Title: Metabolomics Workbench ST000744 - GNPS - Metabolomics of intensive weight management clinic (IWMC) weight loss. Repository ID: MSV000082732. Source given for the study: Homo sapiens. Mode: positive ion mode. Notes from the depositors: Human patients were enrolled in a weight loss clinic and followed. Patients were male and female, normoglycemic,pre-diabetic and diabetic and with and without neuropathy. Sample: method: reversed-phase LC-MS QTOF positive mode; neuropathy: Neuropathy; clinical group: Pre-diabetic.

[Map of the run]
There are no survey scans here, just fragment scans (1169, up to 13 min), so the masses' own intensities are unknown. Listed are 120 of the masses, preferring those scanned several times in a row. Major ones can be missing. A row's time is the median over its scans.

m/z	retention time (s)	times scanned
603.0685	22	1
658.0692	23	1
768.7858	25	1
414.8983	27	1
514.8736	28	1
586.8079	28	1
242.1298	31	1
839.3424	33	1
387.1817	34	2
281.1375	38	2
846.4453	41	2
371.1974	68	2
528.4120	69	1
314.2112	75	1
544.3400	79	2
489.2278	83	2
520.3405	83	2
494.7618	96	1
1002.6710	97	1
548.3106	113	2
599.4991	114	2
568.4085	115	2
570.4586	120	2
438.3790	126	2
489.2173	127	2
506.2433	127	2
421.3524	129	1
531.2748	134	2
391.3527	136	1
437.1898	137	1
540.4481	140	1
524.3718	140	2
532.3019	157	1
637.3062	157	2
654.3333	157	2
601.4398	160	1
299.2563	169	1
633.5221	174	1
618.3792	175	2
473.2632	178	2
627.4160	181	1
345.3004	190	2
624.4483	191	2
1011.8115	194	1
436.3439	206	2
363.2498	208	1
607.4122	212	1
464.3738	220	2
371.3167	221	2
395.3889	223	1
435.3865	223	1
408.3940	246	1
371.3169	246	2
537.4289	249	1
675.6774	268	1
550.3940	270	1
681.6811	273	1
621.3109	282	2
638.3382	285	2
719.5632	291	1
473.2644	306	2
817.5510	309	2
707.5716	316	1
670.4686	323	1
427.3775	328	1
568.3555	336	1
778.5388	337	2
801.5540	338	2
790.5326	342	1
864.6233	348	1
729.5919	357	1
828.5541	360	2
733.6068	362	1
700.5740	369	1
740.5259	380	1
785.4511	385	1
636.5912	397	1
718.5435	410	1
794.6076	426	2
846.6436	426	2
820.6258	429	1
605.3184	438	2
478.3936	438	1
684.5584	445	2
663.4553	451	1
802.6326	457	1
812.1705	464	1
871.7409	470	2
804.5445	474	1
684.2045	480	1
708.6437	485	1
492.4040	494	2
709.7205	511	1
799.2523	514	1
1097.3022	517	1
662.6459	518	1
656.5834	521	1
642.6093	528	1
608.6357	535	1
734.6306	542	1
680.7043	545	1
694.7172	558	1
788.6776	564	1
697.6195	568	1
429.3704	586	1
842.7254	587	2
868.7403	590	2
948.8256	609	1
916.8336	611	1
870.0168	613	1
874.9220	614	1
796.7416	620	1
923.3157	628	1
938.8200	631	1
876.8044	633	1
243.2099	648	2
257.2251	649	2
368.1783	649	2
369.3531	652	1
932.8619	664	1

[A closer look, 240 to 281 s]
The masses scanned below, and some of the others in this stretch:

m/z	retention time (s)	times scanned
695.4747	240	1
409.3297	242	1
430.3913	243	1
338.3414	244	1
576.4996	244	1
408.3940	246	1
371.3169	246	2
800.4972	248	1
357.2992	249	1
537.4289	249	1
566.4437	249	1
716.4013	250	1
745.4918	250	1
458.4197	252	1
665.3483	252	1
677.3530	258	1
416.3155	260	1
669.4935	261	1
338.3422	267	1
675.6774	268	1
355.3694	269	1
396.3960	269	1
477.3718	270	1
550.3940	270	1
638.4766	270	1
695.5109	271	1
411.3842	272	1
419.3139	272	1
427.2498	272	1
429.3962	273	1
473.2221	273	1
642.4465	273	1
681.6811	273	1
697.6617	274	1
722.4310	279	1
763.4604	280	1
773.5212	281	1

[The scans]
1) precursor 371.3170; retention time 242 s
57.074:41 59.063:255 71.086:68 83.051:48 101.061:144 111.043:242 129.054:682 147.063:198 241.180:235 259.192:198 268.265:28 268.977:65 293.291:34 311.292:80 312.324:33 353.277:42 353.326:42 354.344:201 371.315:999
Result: [M+H]+ of C22H42O4; best candidate, uncertain: Di(2-ethylhexyl) adipate, CCCCC(CC)COC(=O)CCCCC(=O)OCC(CC)CCCC. Likely class: Fatty Acyls.
Candidates for C22H42O4 [M+H]+, with the chance of each: Di(2-ethylhexyl) adipate, CCCCC(CC)COC(=O)CCCCC(=O)OCC(CC)CCCC: 56%; Dioctyl adipate, CCCCCCCCOC(=O)CCCCC(=O)OCCCCCCCC: 12%; bis(6-methylheptyl) hexanedioate, CC(C)CCCCCOC(=O)CCCCC(=O)OCCCCCC(C)C: 4%; other: 28%
Fragment ions: 371.315 precursor; 311.292 C20H39O2+ (loss of C2H4O2); 259.192 C14H27O4+ (loss of C8H16); 241.180 C14H25O3+ (loss of C8H18O); 129.054 C6H9O3+; 111.043 C6H7O2+; 101.061 C5H9O2+; 71.086 C5H11+

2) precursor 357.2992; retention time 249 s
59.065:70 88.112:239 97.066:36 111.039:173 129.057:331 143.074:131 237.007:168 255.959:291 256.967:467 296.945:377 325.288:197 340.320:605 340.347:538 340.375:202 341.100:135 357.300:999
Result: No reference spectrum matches. No confident formula. By mass alone: 97.066 C6H9O+, 88.112 C5H14N+.

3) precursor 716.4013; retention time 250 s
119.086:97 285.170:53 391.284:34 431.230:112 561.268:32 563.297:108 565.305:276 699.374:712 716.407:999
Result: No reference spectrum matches. No confident formula. Losses from the precursor: NH3 to 699.374. By mass alone: 119.086 C9H11+.

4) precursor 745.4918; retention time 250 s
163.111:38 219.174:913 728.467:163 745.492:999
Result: [M+NH4]+ of C44H61N3O6; best candidate, uncertain: CC(C)(C)c1cc(Cn2c(=O)n(Cc3cc(C(C)(C)C)c(O)c(C(C)(C)C)c3)c(=O)n(Cc3cc(C(C)(C)C)c(O)c(C(C)(C)C)c3)c2=O)ccc1O. Likely class: Benzene and substituted derivatives.
Candidates for C44H61N3O6 [M+NH4]+, with the chance of each: CC(C)(C)c1cc(Cn2c(=O)n(Cc3cc(C(C)(C)C)c(O)c(C(C)(C)C)c3)c(=O)n(Cc3cc(C(C)(C)C)c(O)c(C(C)(C)C)c3)c2=O)ccc1O: 67%; other: 33%
Fragment ions: 745.492 precursor; 728.467 C44H62N3O6+ (loss of NH3); 219.174 C15H23O+; 163.111 C11H15O+

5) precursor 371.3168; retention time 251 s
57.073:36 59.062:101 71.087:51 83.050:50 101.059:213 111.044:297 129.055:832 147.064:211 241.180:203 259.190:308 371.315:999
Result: Di(2-ethylhexyl) adipate, C22H42O4, [M+H]+, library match (level 2). SMILES CCCCC(CC)COC(=O)CCCCC(=O)OCC(CC)CCCC Isomers are not excluded.
Fragment ions: 371.315 precursor; 259.190 C14H27O4+ from *OC(=O)CCCCC(=O)OCC(CC)CCCC; 241.180 C14H25O3+ from *C(=O)CCCCC(=O)OCC(CC)CCCC; 147.064 C6H11O4+; 129.055 C6H9O3+; 111.044 C6H7O2+; 101.059 C5H9O2+; 83.050 C5H7O+

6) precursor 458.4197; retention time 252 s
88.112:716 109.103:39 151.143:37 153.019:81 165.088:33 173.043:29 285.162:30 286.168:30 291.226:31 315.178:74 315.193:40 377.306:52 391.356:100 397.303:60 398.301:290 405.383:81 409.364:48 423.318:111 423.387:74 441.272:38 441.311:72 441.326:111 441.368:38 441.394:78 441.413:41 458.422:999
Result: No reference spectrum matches. No confident formula. Losses from the precursor: NH3 to 441.394. By mass alone: 88.112 C5H14N+.

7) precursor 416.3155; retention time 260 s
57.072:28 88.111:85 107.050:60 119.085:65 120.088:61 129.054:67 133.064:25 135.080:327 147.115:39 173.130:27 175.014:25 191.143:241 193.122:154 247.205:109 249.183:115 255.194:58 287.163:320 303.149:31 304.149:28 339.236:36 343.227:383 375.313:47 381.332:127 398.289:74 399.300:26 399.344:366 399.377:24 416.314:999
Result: Ion formula C26H42NO3+; adduct and structure open. Likely class: Benzene and substituted derivatives.
Fragment ions: 416.314 precursor; 375.313 C24H41NO2+•; 343.227 C22H31O3+ (loss of C4H11N); 287.163 C18H23O3+ (loss of C8H19N); 255.194 C15H27O3+ (loss of C11H15N); 247.205 C17H27O+ (loss of C9H15NO2); 193.122 C12H17O2+; 191.143 C13H19O+; 135.080 C9H11O+; 133.064 C9H9O+; 129.054 C6H9O3+; 119.085 C9H11+; 107.050 C7H7O+

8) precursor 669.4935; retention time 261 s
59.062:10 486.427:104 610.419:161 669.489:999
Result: Likely formula C35H71N2O6P ([M+Na]+, ion C35H71N2NaO6P+). Likely class: Sphingolipids.
Fragment ions: 669.489 precursor; 610.419 C32H62NNaO6P+ (loss of C3H9N)

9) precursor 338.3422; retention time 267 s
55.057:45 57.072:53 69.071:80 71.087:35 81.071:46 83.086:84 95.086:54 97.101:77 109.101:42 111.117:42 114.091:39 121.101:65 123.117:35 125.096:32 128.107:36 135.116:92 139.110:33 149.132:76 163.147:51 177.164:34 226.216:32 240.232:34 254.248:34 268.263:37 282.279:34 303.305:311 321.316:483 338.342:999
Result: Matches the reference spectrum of FA 22:1 amide: C22H43NO, ion [M+H]+. Double-bond position and branching are not determined. Compound class: fatty acid amide.
Fragment ions: 338.342 precursor; 321.316 C22H41O+ (loss of NH3); 303.305 C22H39+ (loss of H2O + NH3); 254.248 C16H32NO+ (loss of C6H12); 240.232 C15H30NO+ (loss of C7H14); 226.216 C14H28NO+ (loss of C8H16); 177.164 C13H21+; 163.147 C12H19+; 149.132 C11H17+; 139.110 C9H15O+ (loss of C13H29N); 135.116 C10H15+; 128.107 C7H14NO+; 125.096 C8H13O+; 123.117 C9H15+; 121.101 C9H13+; 114.091 C6H12NO+; 111.117 C8H15+; 109.101 C8H13+; 97.101 C7H13+; 95.086 C7H11+; 83.086 C6H11+; 81.071 C6H9+

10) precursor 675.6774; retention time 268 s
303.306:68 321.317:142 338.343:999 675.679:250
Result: Comes out with scan 9, and together they fit one molecule, C22H43NO, as [M+H]+ there and [2M+H]+ here. That would make the ion C44H87N2O2+.
Fragment ions: 675.679 precursor; 338.343 C22H44NO+; 321.317 C22H41O+; 303.306 C22H39+

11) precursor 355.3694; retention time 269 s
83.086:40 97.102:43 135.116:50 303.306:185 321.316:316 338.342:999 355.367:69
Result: Elutes with scan 9, and the two masses fit one molecule, C22H43NO, as [M+H]+ there and [M+NH4]+ here. So this ion is probably C22H47N2O+.
Fragment ions: 355.367 precursor; 338.342 C22H44NO+ (loss of NH3); 135.116 C10H15+; 97.102 C7H13+; 83.086 C6H11+

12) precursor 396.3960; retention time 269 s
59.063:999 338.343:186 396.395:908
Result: Best ion formula, uncertain: C24H50N3O+. This ion alone may not settle the call.

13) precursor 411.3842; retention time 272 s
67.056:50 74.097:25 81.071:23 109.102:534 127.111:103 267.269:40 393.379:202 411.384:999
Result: Ion formula C26H51O3+; adduct and structure open. Likely class: Fatty Acyls. A better scan would help confirm this.
Fragment ions: 411.384 precursor; 267.269 C18H35O+ (loss of C8H16O2); 127.111 C8H15O+; 109.102 C8H13+; 81.071 C6H9+

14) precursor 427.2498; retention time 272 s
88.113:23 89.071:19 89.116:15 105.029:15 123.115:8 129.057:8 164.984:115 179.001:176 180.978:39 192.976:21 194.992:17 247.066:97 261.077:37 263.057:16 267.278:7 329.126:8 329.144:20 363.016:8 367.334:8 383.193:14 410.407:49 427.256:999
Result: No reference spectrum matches. No confident formula. By mass alone: 89.071 C3H9N2O+, 88.113 C5H14N+.

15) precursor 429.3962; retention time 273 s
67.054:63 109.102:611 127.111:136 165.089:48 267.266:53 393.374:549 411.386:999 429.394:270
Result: Likely formula C26H52O4 ([M+H]+, ion C26H53O4+). Likely class: Fatty Acyls.
Fragment ions: 429.394 precursor; 393.374 C26H49O2+ (loss of 2 H2O); 267.266 C18H35O+ (loss of C8H18O3); 127.111 C8H15O+; 109.102 C8H13+; 67.054 C5H7+

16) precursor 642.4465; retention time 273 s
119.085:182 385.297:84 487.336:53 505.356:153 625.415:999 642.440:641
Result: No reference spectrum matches. No confident formula. Losses from the precursor: NH3 to 625.415. By mass alone: 119.085 C9H11+.

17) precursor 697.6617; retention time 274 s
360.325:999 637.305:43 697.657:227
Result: Best ion formula, uncertain: C44H86N2NaO2+.

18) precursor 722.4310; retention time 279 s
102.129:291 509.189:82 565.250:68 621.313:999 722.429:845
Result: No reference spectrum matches. Ranked ion formulas (unconfirmed): C35H64NO14+ 0.09. By mass alone: 102.129 C6H16N+.

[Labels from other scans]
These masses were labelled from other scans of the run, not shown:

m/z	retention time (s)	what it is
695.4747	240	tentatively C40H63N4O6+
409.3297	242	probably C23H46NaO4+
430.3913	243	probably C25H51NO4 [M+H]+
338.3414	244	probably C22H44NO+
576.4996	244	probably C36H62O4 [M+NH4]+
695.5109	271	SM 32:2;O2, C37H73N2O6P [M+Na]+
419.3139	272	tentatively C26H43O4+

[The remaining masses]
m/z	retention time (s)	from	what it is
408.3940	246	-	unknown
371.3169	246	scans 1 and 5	putatively Di(2-ethylhexyl) adipate, C22H42O4 [M+H]+, usually a lab contaminant
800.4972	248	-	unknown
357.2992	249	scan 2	unknown
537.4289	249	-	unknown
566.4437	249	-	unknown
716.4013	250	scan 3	unknown
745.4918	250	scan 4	tentatively CC(C)(C)c1cc(Cn2c(=O)n(Cc3cc(C(C)(C)C)c(O)c(C(C)(C)C)c3)c(=O)n(Cc3cc(C(C)(C)C)c(O)c(C(C)(C)C)c3)c2=O)ccc1O, C44H61N3O6 [M+NH4]+, usually a lab contaminant
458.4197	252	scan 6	unknown
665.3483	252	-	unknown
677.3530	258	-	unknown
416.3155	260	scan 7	C26H42NO3+
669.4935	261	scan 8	probably C35H71N2O6P [M+Na]+
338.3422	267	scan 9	putatively FA 22:1 amide, C22H43NO [M+H]+, usually a lab contaminant
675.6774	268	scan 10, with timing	probably [2M+H]+ of the molecule that gives 338.3422 (putatively FA 22:1 amide), usually a lab contaminant
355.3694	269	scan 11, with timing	probably [M+NH4]+ of the molecule that gives 338.3422 (putatively FA 22:1 amide), usually a lab contaminant
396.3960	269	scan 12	tentatively C24H50N3O+
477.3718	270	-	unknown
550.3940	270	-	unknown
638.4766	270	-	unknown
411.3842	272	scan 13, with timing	probably [M+H-H2O]+ of the molecule that gives 429.3962 (C26H52O4)
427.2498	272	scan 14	unknown
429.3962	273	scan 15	probably C26H52O4 [M+H]+
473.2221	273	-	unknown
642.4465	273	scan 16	unknown
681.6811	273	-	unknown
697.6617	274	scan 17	tentatively C44H86N2NaO2+
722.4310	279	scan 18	unknown
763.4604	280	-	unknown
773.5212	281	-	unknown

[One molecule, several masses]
- At 267 s, 3 masses probably come from one molecule, putatively FA 22:1 amide (C22H43NO), usually a lab contaminant: 338.3422 [M+H]+, 355.3694 [M+NH4]+ and 675.6774 [2M+H]+.
- At 273 s, 2 masses probably come from one molecule, C26H52O4: 429.3962 [M+H]+ and 411.3842 [M+H-H2O]+.